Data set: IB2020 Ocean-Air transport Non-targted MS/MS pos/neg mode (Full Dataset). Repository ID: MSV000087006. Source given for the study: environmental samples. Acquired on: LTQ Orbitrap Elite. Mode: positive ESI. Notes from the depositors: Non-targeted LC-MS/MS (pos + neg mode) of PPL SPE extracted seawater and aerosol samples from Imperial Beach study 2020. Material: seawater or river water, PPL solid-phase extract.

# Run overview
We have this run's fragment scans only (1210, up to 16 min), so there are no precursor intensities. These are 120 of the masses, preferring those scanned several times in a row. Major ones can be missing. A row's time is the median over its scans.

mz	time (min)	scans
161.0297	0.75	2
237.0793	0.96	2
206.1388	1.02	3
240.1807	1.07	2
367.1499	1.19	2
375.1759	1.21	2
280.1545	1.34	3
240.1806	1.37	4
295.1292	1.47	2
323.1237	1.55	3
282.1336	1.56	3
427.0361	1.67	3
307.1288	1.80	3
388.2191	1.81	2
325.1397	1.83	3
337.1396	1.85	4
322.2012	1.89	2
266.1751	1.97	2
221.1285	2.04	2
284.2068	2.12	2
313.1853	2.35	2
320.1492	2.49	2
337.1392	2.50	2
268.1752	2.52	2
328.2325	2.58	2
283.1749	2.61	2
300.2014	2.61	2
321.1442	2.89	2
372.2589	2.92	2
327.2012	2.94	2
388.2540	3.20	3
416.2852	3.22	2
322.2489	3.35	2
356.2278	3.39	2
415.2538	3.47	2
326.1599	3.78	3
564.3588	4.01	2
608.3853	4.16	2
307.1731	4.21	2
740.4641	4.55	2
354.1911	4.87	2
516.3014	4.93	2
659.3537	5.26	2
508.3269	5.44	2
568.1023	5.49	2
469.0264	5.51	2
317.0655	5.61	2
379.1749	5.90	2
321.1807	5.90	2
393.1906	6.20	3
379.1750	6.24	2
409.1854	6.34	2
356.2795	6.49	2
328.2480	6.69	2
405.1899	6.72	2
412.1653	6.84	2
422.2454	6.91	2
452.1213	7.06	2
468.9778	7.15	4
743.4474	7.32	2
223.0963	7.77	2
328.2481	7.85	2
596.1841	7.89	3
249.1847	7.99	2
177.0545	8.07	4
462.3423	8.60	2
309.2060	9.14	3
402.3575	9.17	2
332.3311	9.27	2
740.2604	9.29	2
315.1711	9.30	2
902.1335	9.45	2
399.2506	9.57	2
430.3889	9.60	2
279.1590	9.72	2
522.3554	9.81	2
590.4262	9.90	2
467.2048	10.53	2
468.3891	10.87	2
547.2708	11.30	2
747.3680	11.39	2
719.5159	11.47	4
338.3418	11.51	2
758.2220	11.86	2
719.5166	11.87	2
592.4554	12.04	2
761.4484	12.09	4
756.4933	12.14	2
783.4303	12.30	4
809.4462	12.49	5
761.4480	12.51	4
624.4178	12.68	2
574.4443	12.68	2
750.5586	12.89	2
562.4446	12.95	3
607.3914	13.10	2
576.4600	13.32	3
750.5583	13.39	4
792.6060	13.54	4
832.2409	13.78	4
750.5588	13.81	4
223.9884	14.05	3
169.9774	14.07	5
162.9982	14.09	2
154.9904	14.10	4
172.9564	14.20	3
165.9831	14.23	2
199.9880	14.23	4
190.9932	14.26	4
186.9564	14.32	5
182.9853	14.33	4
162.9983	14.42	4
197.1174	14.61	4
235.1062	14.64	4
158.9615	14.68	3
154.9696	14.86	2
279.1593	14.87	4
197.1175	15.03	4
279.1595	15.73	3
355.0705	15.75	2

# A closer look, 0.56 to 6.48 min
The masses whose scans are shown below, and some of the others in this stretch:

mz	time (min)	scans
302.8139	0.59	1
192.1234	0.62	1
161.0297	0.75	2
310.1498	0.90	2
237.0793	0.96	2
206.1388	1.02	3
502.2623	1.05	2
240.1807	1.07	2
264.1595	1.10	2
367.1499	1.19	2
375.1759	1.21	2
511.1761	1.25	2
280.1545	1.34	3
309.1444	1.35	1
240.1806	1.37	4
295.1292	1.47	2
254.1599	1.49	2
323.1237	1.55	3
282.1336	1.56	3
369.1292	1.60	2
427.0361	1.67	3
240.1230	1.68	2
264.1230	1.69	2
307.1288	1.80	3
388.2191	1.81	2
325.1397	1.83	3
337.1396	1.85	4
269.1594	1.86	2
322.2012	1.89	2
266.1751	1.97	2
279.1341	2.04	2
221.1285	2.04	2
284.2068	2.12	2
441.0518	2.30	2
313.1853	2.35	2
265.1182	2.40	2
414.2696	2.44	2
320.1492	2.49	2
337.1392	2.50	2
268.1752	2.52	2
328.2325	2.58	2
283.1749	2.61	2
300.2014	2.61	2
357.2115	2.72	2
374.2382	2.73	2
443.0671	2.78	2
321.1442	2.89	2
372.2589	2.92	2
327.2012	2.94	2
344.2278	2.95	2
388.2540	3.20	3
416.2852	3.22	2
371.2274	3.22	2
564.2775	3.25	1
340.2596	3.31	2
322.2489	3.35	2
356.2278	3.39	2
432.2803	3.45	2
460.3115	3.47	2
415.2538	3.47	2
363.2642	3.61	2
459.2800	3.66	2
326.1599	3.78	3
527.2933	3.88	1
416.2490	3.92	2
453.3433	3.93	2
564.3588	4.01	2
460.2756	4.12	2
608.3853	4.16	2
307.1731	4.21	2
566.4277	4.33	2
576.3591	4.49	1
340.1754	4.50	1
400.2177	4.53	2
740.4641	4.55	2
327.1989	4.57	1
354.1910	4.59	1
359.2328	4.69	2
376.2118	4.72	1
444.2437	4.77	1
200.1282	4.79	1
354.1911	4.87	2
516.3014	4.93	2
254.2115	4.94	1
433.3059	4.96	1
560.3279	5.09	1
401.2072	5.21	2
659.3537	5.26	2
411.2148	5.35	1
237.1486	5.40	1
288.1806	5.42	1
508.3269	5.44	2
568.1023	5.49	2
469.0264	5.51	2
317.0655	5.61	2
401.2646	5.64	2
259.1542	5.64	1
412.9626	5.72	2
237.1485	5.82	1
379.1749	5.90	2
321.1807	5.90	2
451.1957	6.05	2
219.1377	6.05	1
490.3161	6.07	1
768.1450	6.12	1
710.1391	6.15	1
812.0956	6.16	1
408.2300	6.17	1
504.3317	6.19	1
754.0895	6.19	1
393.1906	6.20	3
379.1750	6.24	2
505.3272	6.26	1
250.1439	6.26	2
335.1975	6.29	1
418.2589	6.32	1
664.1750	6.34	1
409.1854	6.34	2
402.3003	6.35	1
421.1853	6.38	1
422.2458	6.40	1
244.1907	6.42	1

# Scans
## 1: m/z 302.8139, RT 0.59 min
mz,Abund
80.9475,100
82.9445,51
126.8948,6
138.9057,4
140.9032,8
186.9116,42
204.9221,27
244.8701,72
Reads as inorganic or metal-containing ion.

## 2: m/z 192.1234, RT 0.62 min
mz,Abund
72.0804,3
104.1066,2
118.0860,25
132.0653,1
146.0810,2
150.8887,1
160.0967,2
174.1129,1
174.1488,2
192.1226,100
C8H18NO4+; most likely C8H17NO4 as [M+H]+. No structure assigned.
Fragment ions: 72.0804 C4H10N+ | 104.1066 C5H14NO+ | 118.0860 C5H12NO2+ | 132.0653 C5H10NO3+ | 146.0810 C6H12NO3+ | 160.0967 C7H14NO3+ | 174.1129 C8H16NO3+ | 192.1226 C8H18NO4+ precursor

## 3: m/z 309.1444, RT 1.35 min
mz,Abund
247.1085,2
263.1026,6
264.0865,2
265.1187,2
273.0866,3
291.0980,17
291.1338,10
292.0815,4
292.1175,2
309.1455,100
Losses from the precursor: NH3 to 292.1175, H2O to 291.1338, C2H7N to 264.0865, C2H6O to 263.1026.

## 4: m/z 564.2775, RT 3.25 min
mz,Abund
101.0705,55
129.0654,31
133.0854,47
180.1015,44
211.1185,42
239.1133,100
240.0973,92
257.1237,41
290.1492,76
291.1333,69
C25H38N7O8+; most likely C25H37N7O8 as [M+H]+. No structure assigned. Likely class: Polypeptides.
Fragment ions: 101.0705 C4H9N2O+ | 129.0654 C5H9N2O2+ | 133.0854 C6H13O3+ | 180.1015 C10H14NO2+ | 211.1185 C9H15N4O2+ | 239.1133 C10H15N4O3+ | 240.0973 C10H14N3O4+ | 257.1237 C10H17N4O4+ | 290.1492 C15H20N3O3+ | 291.1333 C15H19N2O4+
Ranked candidates for C25H37N7O8 [M+H]+: COC(=O)C(Cc1ccccc1)NC(=O)C(CCC(N)=O)NC(=O)C(CCC(N)=O)NC(=O)C(N)CCC(N)=O (in silico) 0.21 | other 0.79

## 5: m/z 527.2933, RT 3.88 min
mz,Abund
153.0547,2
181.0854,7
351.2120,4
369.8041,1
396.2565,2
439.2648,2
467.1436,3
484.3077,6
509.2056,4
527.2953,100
Unknown.

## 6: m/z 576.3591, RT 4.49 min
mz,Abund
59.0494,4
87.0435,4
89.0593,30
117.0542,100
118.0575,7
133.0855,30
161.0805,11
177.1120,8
C25H54NO13+; most likely C25H50O13 as [M+NH4]+. No structure assigned. Likely class: Carboxylic acids and derivatives.
Fragment ions: 89.0593 C4H9O2+ | 117.0542 C5H9O3+ | 133.0855 C6H13O3+ | 161.0805 C7H13O4+ | 177.1120 C8H17O4+
Ranked candidates for C25H50O13 [M+NH4]+: CCOCCOCCOCCOCCOCCOCCOCCOCCOCCOCCOCC(=O)OC 0.29 | CCOC(=O)CCOCCOCCOCCOCCOCCOCCOCCOCCOCCOCCO 0.06 | other 0.65

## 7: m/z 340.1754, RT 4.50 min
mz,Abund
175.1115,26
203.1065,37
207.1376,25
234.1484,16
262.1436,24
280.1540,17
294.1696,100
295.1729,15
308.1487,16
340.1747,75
C17H26NO6+; most likely C17H25NO6 as [M+H]+. No structure assigned. Likely class: Carboxylic acids and derivatives.
Fragment ions: 175.1115 C12H15O+ | 203.1065 C13H15O2+ | 207.1376 C13H19O2+ | 234.1484 C14H20NO2+ | 262.1436 C15H20NO3+ | 280.1540 C15H22NO4+ | 294.1696 C16H24NO4+ | 308.1487 C16H22NO5+ | 340.1747 C17H26NO6+ precursor

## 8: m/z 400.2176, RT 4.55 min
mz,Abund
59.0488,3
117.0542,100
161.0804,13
Tentative composition C16H34NO10+. Another ion of the same compound would help confirm this.
Fragment ions: 117.0542 C5H9O3+ | 161.0804 C7H13O4+

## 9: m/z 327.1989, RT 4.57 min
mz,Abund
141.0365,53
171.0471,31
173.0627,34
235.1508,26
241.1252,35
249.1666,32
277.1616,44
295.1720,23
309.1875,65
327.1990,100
Composition C18H31O3S+; not identified further.
Fragment ions: 141.0365 C7H9OS+ | 171.0471 C8H11O2S+ | 173.0627 C8H13O2S+ | 235.1508 C15H23S+ | 241.1252 C13H21O2S+ | 249.1666 C16H25S+ | 277.1616 C17H25OS+ | 295.1720 C17H27O2S+ | 309.1875 C18H29O2S+ | 327.1990 C18H31O3S+ precursor

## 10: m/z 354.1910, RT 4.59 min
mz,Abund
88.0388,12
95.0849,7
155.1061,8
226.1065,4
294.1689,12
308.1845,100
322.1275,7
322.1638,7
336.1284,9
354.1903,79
C18H28NO6+; most likely C18H27NO6 as [M+H]+. No structure assigned. Likely class: Carboxylic acids and derivatives.
Fragment ions: 88.0388 C3H6NO2+ | 95.0849 C7H11+ | 155.1061 C9H15O2+ | 226.1065 C11H16NO4+ | 294.1689 C16H24NO4+ | 308.1845 C17H26NO4+ | 322.1638 C17H24NO5+ | 354.1903 C18H28NO6+ precursor

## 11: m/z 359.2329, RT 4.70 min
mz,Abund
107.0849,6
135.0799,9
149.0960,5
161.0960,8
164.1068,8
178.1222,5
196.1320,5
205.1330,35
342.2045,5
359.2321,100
Composition C21H31N2O3+; not identified further.
Fragment ions: 107.0849 C8H11+ | 135.0799 C9H11O+ | 149.0960 C10H13O+ | 161.0960 C11H13O+ | 164.1068 C10H14NO+ | 178.1222 C11H16NO+ | 196.1320 C11H18NO2+ | 205.1330 C12H17N2O+ | 342.2045 C21H28NO3+ | 359.2321 C21H31N2O3+ precursor

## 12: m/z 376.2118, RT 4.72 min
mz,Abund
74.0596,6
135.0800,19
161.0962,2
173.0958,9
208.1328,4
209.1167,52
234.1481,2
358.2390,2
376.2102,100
C21H30NO5+; most likely C21H29NO5 as [M+H]+. No structure assigned. Likely class: Benzene and substituted derivatives.
Fragment ions: 74.0596 C3H8NO+ | 135.0800 C9H11O+ | 161.0962 C11H13O+ | 173.0958 C12H13O+ | 208.1328 C12H18NO2+ | 209.1167 C12H17O3+ | 376.2102 C21H30NO5+ precursor
Ranked candidates for C21H29NO5 [M+H]+: CC(C)(c1ccc(OCC(O)CN)cc1)c1ccc(OCC(O)CO)cc1 0.34 | other 0.66

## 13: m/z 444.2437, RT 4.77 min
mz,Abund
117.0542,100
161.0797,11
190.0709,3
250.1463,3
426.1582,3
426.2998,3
C18H38NO11+; most likely C18H34O11 as [M+NH4]+. No structure assigned. Likely class: Carboxylic acids and derivatives.
Fragment ions: 117.0542 C5H9O3+ | 161.0797 C7H13O4+
Ranked candidates for C18H34O11 [M+NH4]+: COC(=O)COCCOCCOCCOCCOCCOCCOCC(=O)OC 0.46 | O=C(O)CCOCCOCCOCCOCCOCCOCCOCCC(=O)O 0.05 | other 0.49

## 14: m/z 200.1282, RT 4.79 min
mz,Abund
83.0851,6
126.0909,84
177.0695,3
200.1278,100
Composition C10H18NO3+; not identified further.
Fragment ions: 83.0851 C6H11+ | 126.0909 C7H12NO+ | 200.1278 C10H18NO3+ precursor

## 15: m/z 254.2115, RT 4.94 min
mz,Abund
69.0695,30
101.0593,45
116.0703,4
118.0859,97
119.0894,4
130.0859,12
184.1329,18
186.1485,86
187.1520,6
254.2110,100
Composition C15H28NO2+; not identified further.
Fragment ions: 69.0695 C5H9+ | 101.0593 C5H9O2+ | 116.0703 C5H10NO2+ | 118.0859 C5H12NO2+ | 130.0859 C6H12NO2+ | 184.1329 C10H18NO2+ | 186.1485 C10H20NO2+ | 254.2110 C15H28NO2+ precursor

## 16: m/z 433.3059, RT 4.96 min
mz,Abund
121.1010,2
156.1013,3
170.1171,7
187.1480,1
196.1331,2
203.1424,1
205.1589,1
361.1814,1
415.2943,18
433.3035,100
Composition C25H41N2O4+; not identified further.
Fragment ions: 121.1010 C9H13+ | 156.1013 C8H14NO2+ | 170.1171 C9H16NO2+ | 187.1480 C14H19+ | 196.1331 C11H18NO2+ | 203.1424 C14H19O+ | 205.1589 C14H21O+ | 415.2943 C25H39N2O3+ | 433.3035 C25H41N2O4+ precursor

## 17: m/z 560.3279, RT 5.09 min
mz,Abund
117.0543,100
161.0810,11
C24H50NO13+; most likely C24H46O13 as [M+NH4]+. No structure assigned.
Fragment ions: 117.0543 C5H9O3+ | 161.0810 C7H13O4+
Ranked candidates for C24H46O13 [M+NH4]+: CCOC(=O)CCOCCOCCOCCOCCOCCOCCOCCOCCOCC(=O)OC 0.39 | COC(=O)CCOCCOCCOCCOCCOCCOCCOCCOCCOCCC(=O)OC 0.05 | other 0.56

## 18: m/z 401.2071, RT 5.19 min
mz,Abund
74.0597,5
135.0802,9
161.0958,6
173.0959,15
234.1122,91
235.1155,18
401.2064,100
C22H29N2O5+; most likely C22H28N2O5 as [M+H]+. No structure assigned.
Fragment ions: 74.0597 C3H8NO+ | 135.0802 C9H11O+ | 161.0958 C11H13O+ | 173.0959 C12H13O+ | 234.1122 C13H16NO3+ | 401.2064 C22H29N2O5+ precursor
Ranked candidates for C22H28N2O5 [M+H]+: CC(Cc1ccc(OCC2CNC(=O)O2)cc1)NCC(O)COc1ccccc1 (in silico) 0.20 | other 0.80

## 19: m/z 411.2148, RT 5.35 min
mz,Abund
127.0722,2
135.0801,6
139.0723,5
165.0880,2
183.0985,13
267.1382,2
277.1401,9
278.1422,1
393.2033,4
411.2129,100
C21H27N6O3+; most likely C21H26N6O3 as [M+H]+. No structure assigned. Likely class: Benzene and substituted derivatives.
Fragment ions: 135.0801 C9H11O+ | 165.0880 C6H9N6+ | 183.0985 C6H11N6O+ | 277.1401 C12H17N6O2+ | 393.2033 C21H25N6O2+ | 411.2129 C21H27N6O3+ precursor
Ranked candidates for C21H26N6O3 [M+H]+: CC(C)(c1ccc(O)cc1)c1ccc(OCC(O)CNc2nc(N)nc(N)n2)cc1 (in silico) 0.21 | other 0.79

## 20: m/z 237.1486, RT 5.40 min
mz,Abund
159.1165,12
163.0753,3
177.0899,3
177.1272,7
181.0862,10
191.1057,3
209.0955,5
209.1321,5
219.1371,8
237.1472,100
C14H21O3+; most likely C14H20O3 as [M+H]+. No structure assigned.
Fragment ions: 159.1165 C12H15+ | 163.0753 C10H11O2+ | 177.0899 C11H13O2+ | 177.1272 C12H17O+ | 181.0862 C10H13O3+ | 191.1057 C12H15O2+ | 219.1371 C14H19O2+ | 237.1472 C14H21O3+ precursor

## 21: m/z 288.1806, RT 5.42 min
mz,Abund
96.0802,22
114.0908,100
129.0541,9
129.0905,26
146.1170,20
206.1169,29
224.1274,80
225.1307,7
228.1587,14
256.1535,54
C14H26NO5+; most likely C14H25NO5 as [M+H]+. No structure assigned. Likely class: Fatty Acyls.
Fragment ions: 96.0802 C6H10N+ | 114.0908 C6H12NO+ | 129.0541 C6H9O3+ | 129.0905 C7H13O2+ | 146.1170 C7H16NO2+ | 206.1169 C12H16NO2+ | 224.1274 C12H18NO3+ | 228.1587 C12H22NO3+ | 256.1535 C13H22NO4+
Ranked candidates for C14H25NO5 [M+H]+: COC(=O)CCCCCNC(=O)CCCCCC(=O)O (in silico) 0.10 | COC(=O)CCCCCNC(=O)CCCCC(=O)OC (in silico) 0.05 | other 0.85

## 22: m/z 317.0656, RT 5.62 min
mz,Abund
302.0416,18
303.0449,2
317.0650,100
Composition C16H13O7+; not identified further. Likely class: Flavonoids.
Fragment ions: 302.0416 C15H10O7+• | 317.0650 C16H13O7+ precursor

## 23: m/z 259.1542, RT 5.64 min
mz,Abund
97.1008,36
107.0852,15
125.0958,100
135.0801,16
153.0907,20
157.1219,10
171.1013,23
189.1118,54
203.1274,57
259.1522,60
C13H23O5+; most likely C13H22O5 as [M+H]+. No structure assigned.
Fragment ions: 97.1008 C7H13+ | 107.0852 C8H11+ | 125.0958 C8H13O+ | 135.0801 C9H11O+ | 153.0907 C9H13O2+ | 157.1219 C9H17O2+ | 171.1013 C9H15O3+ | 189.1118 C9H17O4+ | 203.1274 C10H19O4+ | 259.1522 C13H23O5+ precursor

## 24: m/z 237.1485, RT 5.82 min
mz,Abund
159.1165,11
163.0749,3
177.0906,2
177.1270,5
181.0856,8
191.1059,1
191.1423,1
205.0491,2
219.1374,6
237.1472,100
Composition C14H21O3+; not identified further.
Fragment ions: 159.1165 C12H15+ | 163.0749 C10H11O2+ | 177.0906 C11H13O2+ | 177.1270 C12H17O+ | 181.0856 C10H13O3+ | 191.1059 C12H15O2+ | 191.1423 C13H19O+ | 219.1374 C14H19O2+ | 237.1472 C14H21O3+ precursor

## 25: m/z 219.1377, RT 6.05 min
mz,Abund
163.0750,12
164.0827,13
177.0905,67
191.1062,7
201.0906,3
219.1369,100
Composition C14H19O2+; not identified further.
Fragment ions: 163.0750 C10H11O2+ | 164.0827 C10H12O2+• | 177.0905 C11H13O2+ | 191.1062 C12H15O2+ | 219.1369 C14H19O2+ precursor

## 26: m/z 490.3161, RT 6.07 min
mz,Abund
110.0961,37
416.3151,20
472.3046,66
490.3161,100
Composition C28H44NO6+; not identified further.
Fragment ions: 110.0961 C7H12N+ | 416.3151 C26H42NO3+ | 472.3046 C28H42NO5+ | 490.3161 C28H44NO6+ precursor
Ranked candidates for C28H43NO6 [M+H]+: Borrelidin, CC1CC(C)CC(C)C(O)C(C#N)=CC=CCC(C2CCCC2C(=O)O)OC(=O)CC(O)C(C)C1 0.18 | other 0.82

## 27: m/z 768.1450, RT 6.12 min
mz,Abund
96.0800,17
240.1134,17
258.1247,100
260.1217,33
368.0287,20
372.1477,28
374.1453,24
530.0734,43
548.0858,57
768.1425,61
Unassigned.

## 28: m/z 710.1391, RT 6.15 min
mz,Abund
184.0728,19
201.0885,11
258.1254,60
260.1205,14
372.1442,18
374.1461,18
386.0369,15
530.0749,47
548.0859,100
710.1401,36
Losses from the precursor: C6H10O5 to 548.0859, C6H12O6 to 530.0749.

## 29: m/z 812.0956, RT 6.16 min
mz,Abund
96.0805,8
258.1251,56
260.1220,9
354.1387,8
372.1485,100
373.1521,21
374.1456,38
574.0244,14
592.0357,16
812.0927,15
Low-mass fragments fit 96.0805 C6H10N+.

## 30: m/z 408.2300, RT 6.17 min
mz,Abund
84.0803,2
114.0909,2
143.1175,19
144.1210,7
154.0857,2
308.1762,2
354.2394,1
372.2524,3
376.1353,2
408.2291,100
Losses from the precursor: HCl to 372.2524. Low-mass fragments fit 154.0857 C8H12NO2+, 143.1175 C7H15N2O+, 114.0909 C6H12NO+, 84.0803 C5H10N+.

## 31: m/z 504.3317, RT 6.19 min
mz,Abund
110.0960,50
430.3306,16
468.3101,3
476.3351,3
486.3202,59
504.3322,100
C29H46NO6+; most likely C29H45NO6 as [M+H]+. No structure assigned.
Fragment ions: 110.0960 C7H12N+ | 430.3306 C27H44NO3+ | 468.3101 C29H42NO4+ | 476.3351 C28H46NO5+ | 486.3202 C29H44NO5+ | 504.3322 C29H46NO6+ precursor

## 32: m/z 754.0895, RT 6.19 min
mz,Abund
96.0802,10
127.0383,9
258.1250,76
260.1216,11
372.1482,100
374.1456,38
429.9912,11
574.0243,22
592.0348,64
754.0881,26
Losses from the precursor: C6H10O5 to 592.0348, C6H12O6 to 574.0243. Low-mass fragments fit 127.0383 C6H7O3+, 96.0802 C6H10N+.

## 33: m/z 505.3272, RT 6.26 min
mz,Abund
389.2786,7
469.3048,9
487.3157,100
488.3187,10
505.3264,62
C28H45N2O6+; most likely C28H44N2O6 as [M+H]+. No structure assigned.
Fragment ions: 389.2786 C23H37N2O3+ | 469.3048 C28H41N2O4+ | 487.3157 C28H43N2O5+ | 505.3264 C28H45N2O6+ precursor

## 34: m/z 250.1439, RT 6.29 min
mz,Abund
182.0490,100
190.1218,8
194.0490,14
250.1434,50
Composition C14H20NO3+; not identified further. This scan alone may not settle the call.

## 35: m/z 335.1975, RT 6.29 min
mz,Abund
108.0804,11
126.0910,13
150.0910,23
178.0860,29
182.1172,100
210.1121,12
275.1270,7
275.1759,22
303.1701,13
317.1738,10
Tentative composition C18H27N2O4+.
Fragment ions: 108.0804 C7H10N+ | 126.0910 C7H12NO+ | 150.0910 C9H12NO+ | 178.0860 C10H12NO2+ | 182.1172 C10H16NO2+ | 210.1121 C11H16NO3+ | 275.1270 C16H19O4+ | 303.1701 C17H23N2O3+

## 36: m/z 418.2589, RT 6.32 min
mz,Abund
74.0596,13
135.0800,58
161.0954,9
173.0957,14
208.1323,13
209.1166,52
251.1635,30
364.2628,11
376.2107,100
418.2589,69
C24H36NO5+; most likely C24H35NO5 as [M+H]+. No structure assigned. Likely class: Benzene and substituted derivatives.
Fragment ions: 74.0596 C3H8NO+ | 135.0800 C9H11O+ | 161.0954 C11H13O+ | 173.0957 C12H13O+ | 208.1323 C12H18NO2+ | 209.1166 C12H17O3+ | 251.1635 C15H23O3+ | 376.2107 C21H30NO5+ | 418.2589 C24H36NO5+ precursor
Ranked candidates for C24H35NO5 [M+H]+: CC(C)OCC(O)COc1ccc(C(C)(C)c2ccc(OCC(O)CN)cc2)cc1 (in silico) 0.14 | other 0.86

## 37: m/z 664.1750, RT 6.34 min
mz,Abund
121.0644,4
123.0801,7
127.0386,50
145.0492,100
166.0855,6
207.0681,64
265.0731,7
Low-mass fragments fit 145.0492 C6H9O4+, 127.0386 C6H7O3+, 123.0801 C8H11O+. Tentative formulas, best first: C36H30N3O8S+, score 0.16.

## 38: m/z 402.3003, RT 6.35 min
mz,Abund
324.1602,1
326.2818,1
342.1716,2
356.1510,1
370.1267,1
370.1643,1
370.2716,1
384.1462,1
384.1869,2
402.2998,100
Tentative composition C25H40NO3+. This scan alone may not settle the call.

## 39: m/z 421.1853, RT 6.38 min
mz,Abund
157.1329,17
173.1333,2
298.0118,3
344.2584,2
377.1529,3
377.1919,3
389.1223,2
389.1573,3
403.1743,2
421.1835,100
Tentative composition C22H29O8+. This scan alone may not settle the call.

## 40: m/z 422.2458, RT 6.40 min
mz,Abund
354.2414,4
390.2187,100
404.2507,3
Losses from the precursor: CH4O to 390.2187. Tentative formulas, best first: C24H37ClNO3+, score 0.11.

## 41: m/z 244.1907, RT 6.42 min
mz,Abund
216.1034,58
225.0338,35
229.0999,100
Tentative composition C13H26NO3+. This scan alone may not settle the call.

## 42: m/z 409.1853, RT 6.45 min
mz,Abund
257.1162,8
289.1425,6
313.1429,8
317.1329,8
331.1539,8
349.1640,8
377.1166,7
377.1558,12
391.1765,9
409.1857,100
Tentative composition C21H29O8+.
Fragment ions: 257.1162 C16H17O3+ | 289.1425 C17H21O4+ | 313.1429 C19H21O4+ | 331.1539 C19H23O5+ | 349.1640 C19H25O6+ | 409.1857 C21H29O8+ precursor

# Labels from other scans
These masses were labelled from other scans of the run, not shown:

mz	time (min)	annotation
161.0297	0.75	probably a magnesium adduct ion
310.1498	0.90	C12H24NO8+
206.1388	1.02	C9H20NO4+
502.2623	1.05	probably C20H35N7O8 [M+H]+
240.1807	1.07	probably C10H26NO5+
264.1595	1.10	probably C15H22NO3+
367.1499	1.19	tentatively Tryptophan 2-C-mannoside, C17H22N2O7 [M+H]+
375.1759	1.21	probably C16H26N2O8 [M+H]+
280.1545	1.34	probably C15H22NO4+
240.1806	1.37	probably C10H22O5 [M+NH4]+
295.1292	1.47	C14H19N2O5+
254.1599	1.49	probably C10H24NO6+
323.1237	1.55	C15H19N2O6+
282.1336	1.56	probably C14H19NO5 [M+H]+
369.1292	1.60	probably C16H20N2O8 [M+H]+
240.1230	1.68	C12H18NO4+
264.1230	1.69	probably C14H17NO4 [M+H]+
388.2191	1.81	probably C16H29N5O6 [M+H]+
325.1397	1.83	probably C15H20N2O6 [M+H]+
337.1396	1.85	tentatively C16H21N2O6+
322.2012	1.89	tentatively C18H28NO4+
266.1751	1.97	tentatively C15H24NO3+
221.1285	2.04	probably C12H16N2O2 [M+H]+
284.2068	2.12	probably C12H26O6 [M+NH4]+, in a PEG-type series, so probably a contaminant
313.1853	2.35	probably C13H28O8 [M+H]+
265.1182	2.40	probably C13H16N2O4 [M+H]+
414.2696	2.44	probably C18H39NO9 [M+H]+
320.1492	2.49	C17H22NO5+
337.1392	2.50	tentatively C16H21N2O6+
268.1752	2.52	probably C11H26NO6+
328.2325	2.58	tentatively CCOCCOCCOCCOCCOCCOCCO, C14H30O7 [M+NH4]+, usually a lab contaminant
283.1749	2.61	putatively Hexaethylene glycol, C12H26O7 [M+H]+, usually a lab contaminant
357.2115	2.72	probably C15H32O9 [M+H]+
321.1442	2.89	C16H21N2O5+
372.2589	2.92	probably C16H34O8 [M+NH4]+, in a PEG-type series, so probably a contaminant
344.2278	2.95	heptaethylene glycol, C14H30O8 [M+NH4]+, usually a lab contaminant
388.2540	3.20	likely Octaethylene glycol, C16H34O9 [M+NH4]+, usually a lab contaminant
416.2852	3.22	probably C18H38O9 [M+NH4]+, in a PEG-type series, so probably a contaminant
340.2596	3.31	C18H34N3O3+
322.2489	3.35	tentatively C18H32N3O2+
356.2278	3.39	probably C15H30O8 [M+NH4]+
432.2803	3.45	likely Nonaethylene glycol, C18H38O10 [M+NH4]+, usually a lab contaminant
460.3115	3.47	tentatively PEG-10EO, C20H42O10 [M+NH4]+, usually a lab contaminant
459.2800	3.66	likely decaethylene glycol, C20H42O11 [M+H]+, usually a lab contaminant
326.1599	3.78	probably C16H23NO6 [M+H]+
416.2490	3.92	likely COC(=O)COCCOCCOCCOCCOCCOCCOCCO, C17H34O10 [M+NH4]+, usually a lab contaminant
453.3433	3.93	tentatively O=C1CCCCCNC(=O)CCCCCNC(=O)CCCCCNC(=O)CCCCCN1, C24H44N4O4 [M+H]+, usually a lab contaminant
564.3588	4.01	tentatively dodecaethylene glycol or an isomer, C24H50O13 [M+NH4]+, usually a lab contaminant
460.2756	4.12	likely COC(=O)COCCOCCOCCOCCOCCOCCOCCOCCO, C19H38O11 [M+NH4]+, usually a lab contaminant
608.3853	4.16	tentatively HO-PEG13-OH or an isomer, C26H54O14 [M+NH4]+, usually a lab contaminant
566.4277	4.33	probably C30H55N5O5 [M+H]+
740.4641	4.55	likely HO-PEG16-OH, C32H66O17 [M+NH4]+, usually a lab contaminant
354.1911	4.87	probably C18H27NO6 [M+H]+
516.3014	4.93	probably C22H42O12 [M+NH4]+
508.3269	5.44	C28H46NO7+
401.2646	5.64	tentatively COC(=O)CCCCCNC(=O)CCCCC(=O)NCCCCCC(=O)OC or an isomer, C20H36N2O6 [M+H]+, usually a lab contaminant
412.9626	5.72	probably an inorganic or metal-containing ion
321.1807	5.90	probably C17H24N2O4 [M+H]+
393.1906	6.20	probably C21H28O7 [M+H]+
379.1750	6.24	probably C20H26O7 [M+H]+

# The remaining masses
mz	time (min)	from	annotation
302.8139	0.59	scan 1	probably an inorganic or metal-containing ion
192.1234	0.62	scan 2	probably C8H17NO4 [M+H]+
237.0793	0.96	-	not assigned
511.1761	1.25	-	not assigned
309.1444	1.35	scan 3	not assigned
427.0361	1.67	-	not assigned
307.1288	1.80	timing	probably [M+H-H2O]+ of the molecule that gives 325.1397 (C15H20N2O6)
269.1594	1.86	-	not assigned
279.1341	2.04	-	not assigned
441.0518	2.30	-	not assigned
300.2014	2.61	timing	probably [M+NH4]+ of the molecule that gives 283.1749 (putatively Hexaethylene glycol), usually a lab contaminant
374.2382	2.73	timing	probably [M+NH4]+ of the molecule that gives 357.2115 (C15H32O9)
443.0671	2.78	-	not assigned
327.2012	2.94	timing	probably [M+H]+ of the molecule that gives 344.2278 (heptaethylene glycol), usually a lab contaminant
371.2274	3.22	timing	probably [M+H]+ of the molecule that gives 388.2540 (likely Octaethylene glycol), usually a lab contaminant
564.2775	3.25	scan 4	probably C25H37N7O8 [M+H]+
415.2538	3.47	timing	probably [M+H]+ of the molecule that gives 432.2803 (likely Nonaethylene glycol), usually a lab contaminant
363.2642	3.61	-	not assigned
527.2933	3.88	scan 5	not assigned
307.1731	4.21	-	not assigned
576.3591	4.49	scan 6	probably C25H50O13 [M+NH4]+
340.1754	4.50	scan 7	probably C17H25NO6 [M+H]+
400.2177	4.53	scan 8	tentatively C16H34NO10+
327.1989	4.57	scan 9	C18H31O3S+
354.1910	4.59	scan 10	probably C18H27NO6 [M+H]+
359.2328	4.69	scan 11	C21H31N2O3+
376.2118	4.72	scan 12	probably C21H29NO5 [M+H]+
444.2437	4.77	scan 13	probably C18H34O11 [M+NH4]+
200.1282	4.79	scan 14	C10H18NO3+
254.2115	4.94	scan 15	C15H28NO2+
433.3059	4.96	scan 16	C25H41N2O4+
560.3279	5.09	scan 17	probably C24H46O13 [M+NH4]+
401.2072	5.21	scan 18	probably C22H28N2O5 [M+H]+
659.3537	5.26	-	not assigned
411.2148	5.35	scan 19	probably C21H26N6O3 [M+H]+
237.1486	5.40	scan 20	probably C14H20O3 [M+H]+
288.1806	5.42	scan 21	probably C14H25NO5 [M+H]+
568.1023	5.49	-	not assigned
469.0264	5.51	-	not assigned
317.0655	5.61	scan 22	C16H13O7+
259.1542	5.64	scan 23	probably C13H22O5 [M+H]+
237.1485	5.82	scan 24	C14H21O3+
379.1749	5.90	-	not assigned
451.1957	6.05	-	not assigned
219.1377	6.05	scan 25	C14H19O2+
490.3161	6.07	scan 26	C28H44NO6+
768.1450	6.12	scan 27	not assigned
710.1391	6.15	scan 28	not assigned
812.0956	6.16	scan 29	not assigned
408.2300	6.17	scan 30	not assigned
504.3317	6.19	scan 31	probably C29H45NO6 [M+H]+
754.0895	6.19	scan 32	not assigned
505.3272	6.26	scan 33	probably C28H44N2O6 [M+H]+
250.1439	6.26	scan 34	probably C14H20NO3+
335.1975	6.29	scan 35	tentatively C18H27N2O4+
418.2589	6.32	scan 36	probably C24H35NO5 [M+H]+
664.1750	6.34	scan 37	not assigned
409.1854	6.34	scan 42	tentatively C21H29O8+
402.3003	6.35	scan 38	tentatively C25H40NO3+
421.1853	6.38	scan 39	tentatively C22H29O8+
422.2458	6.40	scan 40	not assigned
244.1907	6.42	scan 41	tentatively C13H26NO3+

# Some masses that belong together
- At 1.83 min, 2 masses probably come from one molecule, C15H20N2O6: 325.1397 [M+H]+ and 307.1288 [M+H-H2O]+.
- At 2.61 min, 2 masses probably come from one molecule, putatively Hexaethylene glycol (C12H26O7), usually a lab contaminant: 283.1749 [M+H]+ and 300.2014 [M+NH4]+.
- At 2.72 min, 2 masses probably come from one molecule, C15H32O9: 357.2115 [M+H]+ and 374.2382 [M+NH4]+.
- At 2.95 min, 2 masses probably come from one molecule, heptaethylene glycol (C14H30O8), usually a lab contaminant: 344.2278 [M+NH4]+ and 327.2012 [M+H]+.
- At 3.20 min, 2 masses probably come from one molecule, likely Octaethylene glycol (C16H34O9), usually a lab contaminant: 388.2540 [M+NH4]+ and 371.2274 [M+H]+.
- At 3.45 min, 2 masses probably come from one molecule, likely Nonaethylene glycol (C18H38O10), usually a lab contaminant: 432.2803 [M+NH4]+ and 415.2538 [M+H]+.